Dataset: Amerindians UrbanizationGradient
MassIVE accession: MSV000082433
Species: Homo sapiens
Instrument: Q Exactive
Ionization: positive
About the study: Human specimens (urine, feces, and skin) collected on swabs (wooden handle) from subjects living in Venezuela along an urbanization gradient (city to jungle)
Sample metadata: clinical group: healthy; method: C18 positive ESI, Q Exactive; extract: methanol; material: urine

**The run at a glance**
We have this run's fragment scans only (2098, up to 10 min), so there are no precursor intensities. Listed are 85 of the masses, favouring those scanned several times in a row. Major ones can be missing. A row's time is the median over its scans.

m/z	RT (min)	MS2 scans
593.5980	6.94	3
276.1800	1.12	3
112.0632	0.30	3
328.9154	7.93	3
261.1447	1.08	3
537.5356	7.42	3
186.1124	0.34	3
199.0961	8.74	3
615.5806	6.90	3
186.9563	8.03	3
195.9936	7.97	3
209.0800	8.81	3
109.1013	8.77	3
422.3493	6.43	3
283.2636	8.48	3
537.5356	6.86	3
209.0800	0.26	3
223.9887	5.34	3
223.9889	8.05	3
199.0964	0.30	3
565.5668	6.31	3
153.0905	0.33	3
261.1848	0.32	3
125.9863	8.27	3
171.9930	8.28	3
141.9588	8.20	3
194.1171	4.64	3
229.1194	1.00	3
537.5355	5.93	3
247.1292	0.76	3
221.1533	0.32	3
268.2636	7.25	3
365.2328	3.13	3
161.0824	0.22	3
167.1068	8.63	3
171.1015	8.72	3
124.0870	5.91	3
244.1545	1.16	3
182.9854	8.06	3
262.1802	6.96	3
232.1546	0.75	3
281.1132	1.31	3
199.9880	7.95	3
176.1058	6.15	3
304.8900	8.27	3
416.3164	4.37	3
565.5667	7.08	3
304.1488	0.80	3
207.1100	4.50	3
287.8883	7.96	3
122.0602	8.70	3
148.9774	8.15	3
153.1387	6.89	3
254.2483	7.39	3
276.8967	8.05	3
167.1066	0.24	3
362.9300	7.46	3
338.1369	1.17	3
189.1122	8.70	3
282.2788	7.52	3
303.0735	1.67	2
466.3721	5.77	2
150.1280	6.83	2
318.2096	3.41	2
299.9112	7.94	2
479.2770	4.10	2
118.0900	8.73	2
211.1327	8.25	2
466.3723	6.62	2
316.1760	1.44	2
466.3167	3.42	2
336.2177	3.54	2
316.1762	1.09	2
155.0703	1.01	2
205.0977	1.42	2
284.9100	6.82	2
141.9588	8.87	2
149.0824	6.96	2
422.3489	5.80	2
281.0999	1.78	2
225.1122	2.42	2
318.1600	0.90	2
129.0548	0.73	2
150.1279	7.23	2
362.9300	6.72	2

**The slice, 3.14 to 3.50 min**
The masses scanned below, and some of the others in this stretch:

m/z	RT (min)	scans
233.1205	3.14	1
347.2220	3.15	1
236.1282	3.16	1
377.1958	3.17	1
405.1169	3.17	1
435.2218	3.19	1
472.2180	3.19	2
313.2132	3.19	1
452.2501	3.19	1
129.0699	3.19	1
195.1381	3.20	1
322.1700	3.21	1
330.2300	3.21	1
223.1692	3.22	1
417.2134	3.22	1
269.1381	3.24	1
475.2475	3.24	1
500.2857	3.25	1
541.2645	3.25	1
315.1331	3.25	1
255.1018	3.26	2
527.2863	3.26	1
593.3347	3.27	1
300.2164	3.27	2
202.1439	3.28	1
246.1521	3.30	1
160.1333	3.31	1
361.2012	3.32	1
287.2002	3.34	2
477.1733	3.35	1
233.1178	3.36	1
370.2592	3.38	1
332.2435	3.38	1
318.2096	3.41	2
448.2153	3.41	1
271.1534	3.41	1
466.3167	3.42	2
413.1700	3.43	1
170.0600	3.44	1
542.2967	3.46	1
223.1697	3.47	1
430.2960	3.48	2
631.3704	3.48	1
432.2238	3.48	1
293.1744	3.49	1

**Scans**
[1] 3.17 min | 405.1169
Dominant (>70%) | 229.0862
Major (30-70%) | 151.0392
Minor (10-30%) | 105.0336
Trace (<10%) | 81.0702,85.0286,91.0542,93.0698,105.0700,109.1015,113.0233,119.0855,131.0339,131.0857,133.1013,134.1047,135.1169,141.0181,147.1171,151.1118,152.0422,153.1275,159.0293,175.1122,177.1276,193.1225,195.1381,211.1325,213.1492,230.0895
Likely formula C20H20O9 ([M+H]+, ion C20H21O9+). (p = 0.97).
Ranked candidates for C20H20O9 [M+H]+: 20% COc1ccc(C(=O)c2ccccc2)c(OC2OC(C(=O)O)C(O)C(O)C2O)c1 (in silico); 80% none of these
Peak formulas, by exact mass: m/z 85.0286 C4H5O2+; m/z 105.0336 C7H5O+; m/z 133.1013 C10H13+; m/z 151.0392 C8H7O3+; m/z 229.0862 C14H13O3+

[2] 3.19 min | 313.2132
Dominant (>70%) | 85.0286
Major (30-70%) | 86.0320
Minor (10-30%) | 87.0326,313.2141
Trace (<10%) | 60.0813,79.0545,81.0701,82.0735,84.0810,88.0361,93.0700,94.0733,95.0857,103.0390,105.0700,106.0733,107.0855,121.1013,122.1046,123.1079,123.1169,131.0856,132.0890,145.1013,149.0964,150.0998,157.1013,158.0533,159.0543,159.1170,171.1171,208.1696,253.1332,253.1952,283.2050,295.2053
Best ion formula, uncertain: C16H29N2O4+. A better scan would help confirm this. (p = 0.58).
Peak formulas, by exact mass: m/z 60.0813 C3H10N+; m/z 79.0545 C6H7+; m/z 81.0701 C6H9+; m/z 84.0810 C5H10N+; m/z 85.0286 C4H5O2+; m/z 93.0700 C7H9+; m/z 95.0857 C7H11+; m/z 105.0700 C8H9+; m/z 107.0855 C8H11+; m/z 121.1013 C9H13+; m/z 123.1169 C9H15+; m/z 131.0856 C10H11+; m/z 313.2141 C16H29N2O4+ (precursor)

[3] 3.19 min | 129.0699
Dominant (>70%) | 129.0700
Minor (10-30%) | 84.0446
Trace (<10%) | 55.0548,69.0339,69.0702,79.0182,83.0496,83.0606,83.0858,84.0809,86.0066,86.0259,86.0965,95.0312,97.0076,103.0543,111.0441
Best ion formula, uncertain: C10H9+.

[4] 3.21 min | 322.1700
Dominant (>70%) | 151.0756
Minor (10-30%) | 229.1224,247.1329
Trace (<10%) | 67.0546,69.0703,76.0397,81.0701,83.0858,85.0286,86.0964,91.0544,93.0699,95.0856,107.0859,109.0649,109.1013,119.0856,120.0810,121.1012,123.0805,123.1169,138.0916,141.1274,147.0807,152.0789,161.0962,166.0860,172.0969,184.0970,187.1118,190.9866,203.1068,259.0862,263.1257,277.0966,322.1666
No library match. No confident formula. Low-mass fragments fit 123.1169 C9H15+, 120.0810 C8H10N+, 85.0286 C4H5O2+, 81.0701 C6H9+.

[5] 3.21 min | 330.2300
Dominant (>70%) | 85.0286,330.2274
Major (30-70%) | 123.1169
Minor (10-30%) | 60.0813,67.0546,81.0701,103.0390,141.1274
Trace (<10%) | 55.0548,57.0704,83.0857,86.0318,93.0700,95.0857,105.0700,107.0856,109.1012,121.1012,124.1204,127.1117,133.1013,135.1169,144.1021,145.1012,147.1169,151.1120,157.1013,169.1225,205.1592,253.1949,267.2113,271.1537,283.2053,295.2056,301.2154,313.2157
Tentatively the lipid CAR 10:1;O (C17H31NO5, [M+H]+). (p = 0.51).
Peak formulas, by exact mass: m/z 60.0813 C3H10N+; m/z 67.0546 C5H7+; m/z 81.0701 C6H9+; m/z 85.0286 C4H5O2+; m/z 103.0390 C4H7O3+; m/z 109.1012 C8H13+; m/z 123.1169 C9H15+; m/z 133.1013 C10H13+; m/z 141.1274 C9H17O+; m/z 144.1021 C7H14NO2+; m/z 151.1120 C10H15O+; m/z 271.1537 C14H23O5+ loss of C3H9N; m/z 330.2274 C17H32NO5+ (precursor)

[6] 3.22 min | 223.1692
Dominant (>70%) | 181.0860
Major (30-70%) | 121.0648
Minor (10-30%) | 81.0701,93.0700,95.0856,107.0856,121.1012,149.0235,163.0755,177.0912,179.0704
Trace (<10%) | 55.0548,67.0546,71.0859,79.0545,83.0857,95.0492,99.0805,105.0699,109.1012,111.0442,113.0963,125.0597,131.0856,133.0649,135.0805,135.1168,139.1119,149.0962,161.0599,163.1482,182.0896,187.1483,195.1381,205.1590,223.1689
Ion formula C14H23O2+; adduct and structure open. Much of the strong signal is not assigned to this ion.

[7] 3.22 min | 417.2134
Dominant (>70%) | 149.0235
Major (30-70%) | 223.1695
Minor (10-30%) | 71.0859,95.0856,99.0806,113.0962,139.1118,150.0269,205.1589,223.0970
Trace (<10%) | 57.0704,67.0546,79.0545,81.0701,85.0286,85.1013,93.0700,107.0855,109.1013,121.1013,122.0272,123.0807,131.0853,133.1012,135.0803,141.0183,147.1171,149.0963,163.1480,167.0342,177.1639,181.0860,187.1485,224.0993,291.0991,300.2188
Best ion formula, uncertain: C20H33O9+. (p = 0.81).
Peak formulas, by exact mass: m/z 57.0704 C4H9+; m/z 67.0546 C5H7+; m/z 71.0859 C5H11+; m/z 79.0545 C6H7+; m/z 81.0701 C6H9+; m/z 85.0286 C4H5O2+; m/z 85.1013 C6H13+; m/z 93.0700 C7H9+; m/z 95.0856 C7H11+; m/z 99.0806 C6H11O+; m/z 107.0855 C8H11+; m/z 109.1013 C8H13+; m/z 113.0962 C7H13O+; m/z 121.1013 C9H13+; m/z 135.0803 C9H11O+; m/z 139.1118 C9H15O+; m/z 141.0183 C6H5O4+; m/z 149.0235 C8H5O3+; m/z 149.0963 C10H13O+; m/z 163.1480 C12H19+; m/z 167.0342 C8H7O4+; m/z 181.0860 C10H13O3+; m/z 187.1485 C14H19+; m/z 205.1589 C14H21O+; m/z 223.0970 C12H15O4+; m/z 223.1695 C14H23O2+

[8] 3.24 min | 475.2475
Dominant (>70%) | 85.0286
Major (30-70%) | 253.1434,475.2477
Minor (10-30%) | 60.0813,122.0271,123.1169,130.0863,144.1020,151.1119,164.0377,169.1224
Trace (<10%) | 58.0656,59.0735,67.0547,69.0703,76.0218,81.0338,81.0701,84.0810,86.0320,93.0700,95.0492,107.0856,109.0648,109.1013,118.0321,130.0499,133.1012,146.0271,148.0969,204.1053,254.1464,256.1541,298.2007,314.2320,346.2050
Likely formula C22H38N2O7S ([M+H]+, ion C22H39N2O7S+). (p = 0.79).
Ranked candidates for C22H38N2O7S [M+H]+: 15% CCCCCC=CC(CC(=O)OC(CC(=O)[O-])C[N+](C)(C)C)SCC(NC(C)=O)C(=O)O (in silico); 85% none of these
Peak formulas, by exact mass: m/z 60.0813 C3H10N+; m/z 67.0547 C5H7+; m/z 81.0701 C6H9+; m/z 85.0286 C4H5O2+; m/z 95.0492 C6H7O+; m/z 109.1013 C8H13+; m/z 122.0271 C3H8NO2S+; m/z 123.1169 C9H15+; m/z 130.0863 C6H12NO2+; m/z 144.1020 C7H14NO2+; m/z 151.1119 C10H15O+; m/z 164.0377 C5H10NO3S+; m/z 169.1224 C10H17O2+; m/z 253.1434 C14H21O4+; m/z 298.2007 C16H28NO4+; m/z 475.2477 C22H39N2O7S+ (precursor)

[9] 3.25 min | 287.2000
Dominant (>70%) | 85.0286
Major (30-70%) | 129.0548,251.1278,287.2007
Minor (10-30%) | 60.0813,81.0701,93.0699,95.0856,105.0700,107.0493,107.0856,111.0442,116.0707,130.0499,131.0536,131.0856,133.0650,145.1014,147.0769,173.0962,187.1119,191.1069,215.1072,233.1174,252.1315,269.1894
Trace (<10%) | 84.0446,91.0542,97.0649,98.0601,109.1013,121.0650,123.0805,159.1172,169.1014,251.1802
Best ion formula, uncertain: C19H27O2+. A better scan would help confirm this. (p = 0.82).
Ranked candidates for C19H26O2 [M+H]+: 4% CC12C=CCC1C1CC(=O)C3CC(=O)CCC3(C)C1CC2; 3% CC12CCC3C(CCC4=CCCCC43C)C1C(=O)C(=O)C2; 3% CC12CCC3C(CCC4CC=CCC43C)C1CC(=O)C2=O (in silico); 90% none of these
Peak formulas, by exact mass: m/z 81.0701 C6H9+; m/z 85.0286 C4H5O2+; m/z 91.0542 C7H7+; m/z 93.0699 C7H9+; m/z 95.0856 C7H11+; m/z 97.0649 C6H9O+; m/z 105.0700 C8H9+; m/z 107.0493 C7H7O+; m/z 107.0856 C8H11+; m/z 109.1013 C8H13+; m/z 111.0442 C6H7O2+; m/z 121.0650 C8H9O+; m/z 123.0805 C8H11O+; m/z 131.0856 C10H11+; m/z 133.0650 C9H9O+; m/z 145.1014 C11H13+; m/z 159.1172 C12H15+; m/z 169.1014 C13H13+; m/z 173.0962 C12H13O+; m/z 187.1119 C13H15O+; m/z 191.1069 C12H15O2+ loss of C7H12; m/z 215.1072 C14H15O2+ loss of C5H12; m/z 251.1802 C19H23+ loss of 2 H2O; m/z 269.1894 C19H25O+ loss of H2O; m/z 287.2007 C19H27O2+ (precursor)

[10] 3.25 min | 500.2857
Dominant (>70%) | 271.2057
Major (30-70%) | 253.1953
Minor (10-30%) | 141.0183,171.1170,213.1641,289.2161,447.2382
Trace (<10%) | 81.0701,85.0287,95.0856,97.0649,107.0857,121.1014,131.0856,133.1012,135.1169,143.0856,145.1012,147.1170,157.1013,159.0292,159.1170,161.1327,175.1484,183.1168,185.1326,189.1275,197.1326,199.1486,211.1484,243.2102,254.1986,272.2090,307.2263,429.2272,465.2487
[M+NH4]+ of C25H38O9; a weak lead is 11-beta-hydroxyandrosterone-3-glucuronide, CC12CC(O)C3C(CCC4CC(OC5OC(C(=O)O)C(O)C(O)C5O)CCC43C)C1CCC2=O or something close to it. (p = 0.51). Likely class: Steroids and steroid derivatives.
Ranked candidates for C25H38O9 [M+NH4]+: 41% 11-beta-hydroxyandrosterone-3-glucuronide, CC12CC(O)C3C(CCC4CC(OC5OC(C(=O)O)C(O)C(O)C5O)CCC43C)C1CCC2=O; 7% CC12CCC3C(CCC4CC(OC5OC(C(=O)O)C(O)C(O)C5O)CC(O)C43C)C1CCC2=O; 52% none of these
Peak formulas, by exact mass: m/z 81.0701 C6H9+; m/z 97.0649 C6H9O+; m/z 131.0856 C10H11+; m/z 135.1169 C10H15+; m/z 141.0183 C6H5O4+; m/z 145.1012 C11H13+; m/z 159.1170 C12H15+; m/z 161.1327 C12H17+; m/z 171.1170 C13H15+; m/z 175.1484 C13H19+; m/z 197.1326 C15H17+; m/z 211.1484 C16H19+; m/z 213.1641 C16H21+; m/z 253.1953 C19H25+; m/z 271.2057 C19H27O+; m/z 289.2161 C19H29O2+; m/z 307.2263 C19H31O3+; m/z 429.2272 C25H33O6+; m/z 447.2382 C25H35O7+ loss of 2 H2O + NH3; m/z 465.2487 C25H37O8+ loss of H2O + NH3

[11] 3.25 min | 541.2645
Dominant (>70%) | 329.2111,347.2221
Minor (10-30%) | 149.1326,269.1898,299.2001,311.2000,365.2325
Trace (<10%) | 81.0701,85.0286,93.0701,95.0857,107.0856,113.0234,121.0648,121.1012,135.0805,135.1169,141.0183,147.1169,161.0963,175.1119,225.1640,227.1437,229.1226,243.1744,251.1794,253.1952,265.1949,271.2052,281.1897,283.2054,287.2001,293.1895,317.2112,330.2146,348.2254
[M+H]+ of C27H40O11; a weak lead is CC12CCC(OC3OC(C(=O)O)C(O)C(O)C3O)CC1CCC1C2C(=O)CC2(C)C1CCC2(O)C(=O)CO or something close to it. (p = 0.52). Likely class: Steroids and steroid derivatives.
Ranked candidates for C27H40O11 [M+H]+: 33% CC12CCC(OC3OC(C(=O)O)C(O)C(O)C3O)CC1CCC1C2C(=O)CC2(C)C1CCC2(O)C(=O)CO; 23% CC12CCC(O)CC1CCC1C2C(=O)CC2(C)C1CCC2(O)C(=O)COC1OC(C(=O)O)C(O)C(O)C1O; 44% none of these
Peak formulas, by exact mass: m/z 85.0286 C4H5O2+; m/z 95.0857 C7H11+; m/z 141.0183 C6H5O4+; m/z 147.1169 C11H15+; m/z 149.1326 C11H17+; m/z 175.1119 C12H15O+; m/z 225.1640 C17H21+; m/z 227.1437 C16H19O+; m/z 243.1744 C17H23O+; m/z 251.1794 C19H23+; m/z 253.1952 C19H25+; m/z 269.1898 C19H25O+; m/z 271.2052 C19H27O+; m/z 281.1897 C20H25O+; m/z 283.2054 C20H27O+; m/z 287.2001 C19H27O2+; m/z 293.1895 C21H25O+; m/z 299.2001 C20H27O2+; m/z 311.2000 C21H27O2+; m/z 317.2112 C20H29O3+; m/z 329.2111 C21H29O3+; m/z 347.2221 C21H31O4+; m/z 365.2325 C21H33O5+

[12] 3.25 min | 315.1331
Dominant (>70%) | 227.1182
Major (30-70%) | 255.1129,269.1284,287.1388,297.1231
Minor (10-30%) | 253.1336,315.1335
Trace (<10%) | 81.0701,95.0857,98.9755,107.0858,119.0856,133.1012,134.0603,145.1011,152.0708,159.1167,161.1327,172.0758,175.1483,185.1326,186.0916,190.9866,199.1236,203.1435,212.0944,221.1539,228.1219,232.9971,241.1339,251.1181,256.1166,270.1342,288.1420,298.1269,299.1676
Likely formula C17H18N2O4 ([M+H]+, ion C17H19N2O4+). (p = 0.80). Likely class: Tetrapyrroles and derivatives.
Ranked candidates for C17H18N2O4 [M+H]+: 27% C=CC1=C(C)C(=O)NC1=Cc1[nH]c(C=O)c(CCC(=O)O)c1C; 6% C=CC1=C(C)C(=Cc2[nH]c(C=O)c(CCC(=O)O)c2C)NC1=O; 67% none of these
Peak formulas, by exact mass: m/z 134.0603 C8H8NO+; m/z 152.0708 C8H10NO2+; m/z 199.1236 C13H15N2+; m/z 227.1182 C14H15N2O+ loss of C3H4O3; m/z 241.1339 C15H17N2O+ loss of C2H2O3; m/z 253.1336 C16H17N2O+ loss of CH2O3; m/z 255.1129 C15H15N2O2+ loss of C2H4O2; m/z 269.1284 C16H17N2O2+ loss of CH2O2; m/z 287.1388 C16H19N2O3+ loss of CO; m/z 297.1231 C17H17N2O3+ loss of H2O; m/z 315.1335 C17H19N2O4+ (precursor)

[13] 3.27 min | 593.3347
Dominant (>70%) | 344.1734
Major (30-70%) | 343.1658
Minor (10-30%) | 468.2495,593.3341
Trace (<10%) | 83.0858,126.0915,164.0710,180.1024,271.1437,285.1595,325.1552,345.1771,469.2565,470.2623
Likely formula C33H44N4O6 ([M+H]+, ion C33H45N4O6+). (p = 0.74). Likely class: Tetrapyrroles and derivatives.
Ranked candidates for C33H44N4O6 [M+H]+: 16% CCC1=C(C)C(Cc2[nH]c(C=C3N=C(CC4NC(=O)C(C)C4CC)C(C)=C3CCC(=O)O)c(CCC(=O)O)c2C)NC1=O (in silico); 84% none of these
Peak formulas, by exact mass: m/z 285.1595 C17H21N2O2+; m/z 343.1658 C19H23N2O4+; m/z 344.1734 C19H24N2O4+•; m/z 468.2495 C26H34N3O5+; m/z 593.3341 C33H45N4O6+ (precursor)

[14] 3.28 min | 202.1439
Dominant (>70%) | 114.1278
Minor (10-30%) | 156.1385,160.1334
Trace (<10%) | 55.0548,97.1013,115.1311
[M+H]+ of C10H19NO3, probably N-Acetylaminooctanoic acid, CCCCCCC(NC(C)=O)C(=O)O. (p = 0.73). Likely class: Carboxylic acids and derivatives.
Ranked candidates for C10H19NO3 [M+H]+: 73% N-Acetylaminooctanoic acid, CCCCCCC(NC(C)=O)C(=O)O; 27% none of these
Peak formulas, by exact mass: m/z 114.1278 C7H16N+ loss of C3H4O3; m/z 156.1385 C9H18NO+ loss of CH2O2; m/z 160.1334 C8H18NO2+ loss of C2H2O

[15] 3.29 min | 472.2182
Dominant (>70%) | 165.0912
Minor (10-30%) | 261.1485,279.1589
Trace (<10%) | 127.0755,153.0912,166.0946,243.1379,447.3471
[M+NH4]+ of C22H30O10; probably alpha-CEHC glucuronide, Cc1c(C)c2c(c(C)c1OC1OC(C(=O)O)C(O)C(O)C1O)CCC(C)(CCC(=O)O)O2 or a near isomer. (p = 0.86). Likely class: Organooxygen compounds.
Ranked candidates for C22H30O10 [M+NH4]+: 36% alpha-CEHC glucuronide, Cc1c(C)c2c(c(C)c1OC1OC(C(=O)O)C(O)C(O)C1O)CCC(C)(CCC(=O)O)O2; 64% none of these
Peak formulas, by exact mass: m/z 165.0912 C10H13O2+; m/z 261.1485 C16H21O3+; m/z 279.1589 C16H23O4+

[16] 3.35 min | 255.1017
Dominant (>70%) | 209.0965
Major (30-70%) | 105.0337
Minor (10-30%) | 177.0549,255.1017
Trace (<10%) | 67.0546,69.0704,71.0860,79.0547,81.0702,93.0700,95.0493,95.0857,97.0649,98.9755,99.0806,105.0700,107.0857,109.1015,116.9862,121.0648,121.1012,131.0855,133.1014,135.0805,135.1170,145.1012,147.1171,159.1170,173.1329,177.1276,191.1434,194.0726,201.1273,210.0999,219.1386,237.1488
Ion formula C16H15O3+; adduct and structure open. (p = 1.00). Likely class: Benzene and substituted derivatives. May be an in-source fragment.
Peak formulas, by exact mass: m/z 81.0702 C6H9+; m/z 93.0700 C7H9+; m/z 105.0337 C7H5O+; m/z 177.0549 C10H9O3+ loss of C6H6; m/z 209.0965 C15H13O+ loss of CH2O2; m/z 255.1017 C16H15O3+ (precursor)

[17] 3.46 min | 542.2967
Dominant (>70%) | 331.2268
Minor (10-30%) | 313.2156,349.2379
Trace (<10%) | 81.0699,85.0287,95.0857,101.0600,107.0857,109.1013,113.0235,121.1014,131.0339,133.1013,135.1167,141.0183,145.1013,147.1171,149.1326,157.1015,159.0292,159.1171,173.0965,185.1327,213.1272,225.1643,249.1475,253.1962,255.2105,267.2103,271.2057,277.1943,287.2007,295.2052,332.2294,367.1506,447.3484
Likely formula C27H40O10 ([M+NH4]+, ion C27H44NO10+). (p = 0.93).
Ranked candidates for C27H40O10 [M+NH4]+: 7% CC12CC(=O)C3C(CCC4CC(O)CCC43C)C1CCC2C(=O)COC1OC(C(=O)O)C(O)C(O)C1O; 6% CC12CC(=O)C3C(CCC4CC(OC5OC(C(=O)O)C(O)C(O)C5O)CCC43C)C1CCC2C(=O)CO; 87% none of these
Peak formulas, by exact mass: m/z 85.0287 C4H5O2+; m/z 141.0183 C6H5O4+; m/z 249.1475 C15H21O3+; m/z 277.1943 C21H25+; m/z 295.2052 C21H27O+; m/z 313.2156 C21H29O2+; m/z 331.2268 C21H31O3+; m/z 349.2379 C21H33O4+

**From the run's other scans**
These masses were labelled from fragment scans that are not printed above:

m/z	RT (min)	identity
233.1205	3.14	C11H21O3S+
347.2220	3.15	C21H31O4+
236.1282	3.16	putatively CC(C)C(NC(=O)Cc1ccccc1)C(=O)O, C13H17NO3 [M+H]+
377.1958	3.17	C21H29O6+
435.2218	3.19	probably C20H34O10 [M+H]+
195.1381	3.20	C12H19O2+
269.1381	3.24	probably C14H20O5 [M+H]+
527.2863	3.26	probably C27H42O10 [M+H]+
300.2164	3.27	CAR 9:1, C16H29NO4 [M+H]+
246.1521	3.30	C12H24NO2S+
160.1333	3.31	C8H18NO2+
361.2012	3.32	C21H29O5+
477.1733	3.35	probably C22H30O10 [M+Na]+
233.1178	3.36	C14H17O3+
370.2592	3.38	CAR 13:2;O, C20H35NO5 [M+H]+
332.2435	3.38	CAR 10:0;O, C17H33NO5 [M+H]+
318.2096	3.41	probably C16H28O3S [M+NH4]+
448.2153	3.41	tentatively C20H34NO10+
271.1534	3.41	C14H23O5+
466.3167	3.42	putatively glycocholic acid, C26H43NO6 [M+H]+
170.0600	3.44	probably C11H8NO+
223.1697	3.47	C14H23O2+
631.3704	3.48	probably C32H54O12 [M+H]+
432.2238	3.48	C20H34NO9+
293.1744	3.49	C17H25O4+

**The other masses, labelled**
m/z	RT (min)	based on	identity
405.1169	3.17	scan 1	probably C20H20O9 [M+H]+
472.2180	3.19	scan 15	likely alpha-CEHC glucuronide or an isomer, C22H30O10 [M+NH4]+
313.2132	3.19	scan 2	tentatively C16H29N2O4+
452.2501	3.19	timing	probably [M+NH4]+ of the molecule that gives 435.2218 (C20H34O10)
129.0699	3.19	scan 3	tentatively C10H9+
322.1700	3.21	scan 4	unlabelled
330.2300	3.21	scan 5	tentatively CAR 10:1;O, C17H31NO5 [M+H]+
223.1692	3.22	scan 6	probably C14H23O2+ (the spectrum may be mixed)
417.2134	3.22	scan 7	tentatively C20H33O9+
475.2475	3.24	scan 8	probably C22H38N2O7S [M+H]+
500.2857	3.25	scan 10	tentatively 11-beta-hydroxyandrosterone-3-glucuronide or an isomer, C25H38O9 [M+NH4]+
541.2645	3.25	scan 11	tentatively CC12CCC(OC3OC(C(=O)O)C(O)C(O)C3O)CC1CCC1C2C(=O)CC2(C)C1CCC2(O)C(=O)CO or an isomer, C27H40O11 [M+H]+
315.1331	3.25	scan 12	probably C17H18N2O4 [M+H]+
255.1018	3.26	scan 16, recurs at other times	C16H15O3+ (perhaps background, or a peak's tail)
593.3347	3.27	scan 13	probably C33H44N4O6 [M+H]+
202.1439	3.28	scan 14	likely N-Acetylaminooctanoic acid, C10H19NO3 [M+H]+
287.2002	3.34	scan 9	tentatively C19H27O2+
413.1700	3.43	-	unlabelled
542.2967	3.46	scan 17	probably C27H40O10 [M+NH4]+
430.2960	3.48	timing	probably [M+H-2H2O]+ of the molecule that gives 466.3167 (putatively glycocholic acid)

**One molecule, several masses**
- At 3.19 min, 2 masses probably come from one molecule, C20H34O10: 435.2218 [M+H]+ and 452.2501 [M+NH4]+.
- At 3.42 min, 2 masses probably come from one molecule, putatively glycocholic acid (C26H43NO6): 466.3167 [M+H]+ and 430.2960 [M+H-2H2O]+.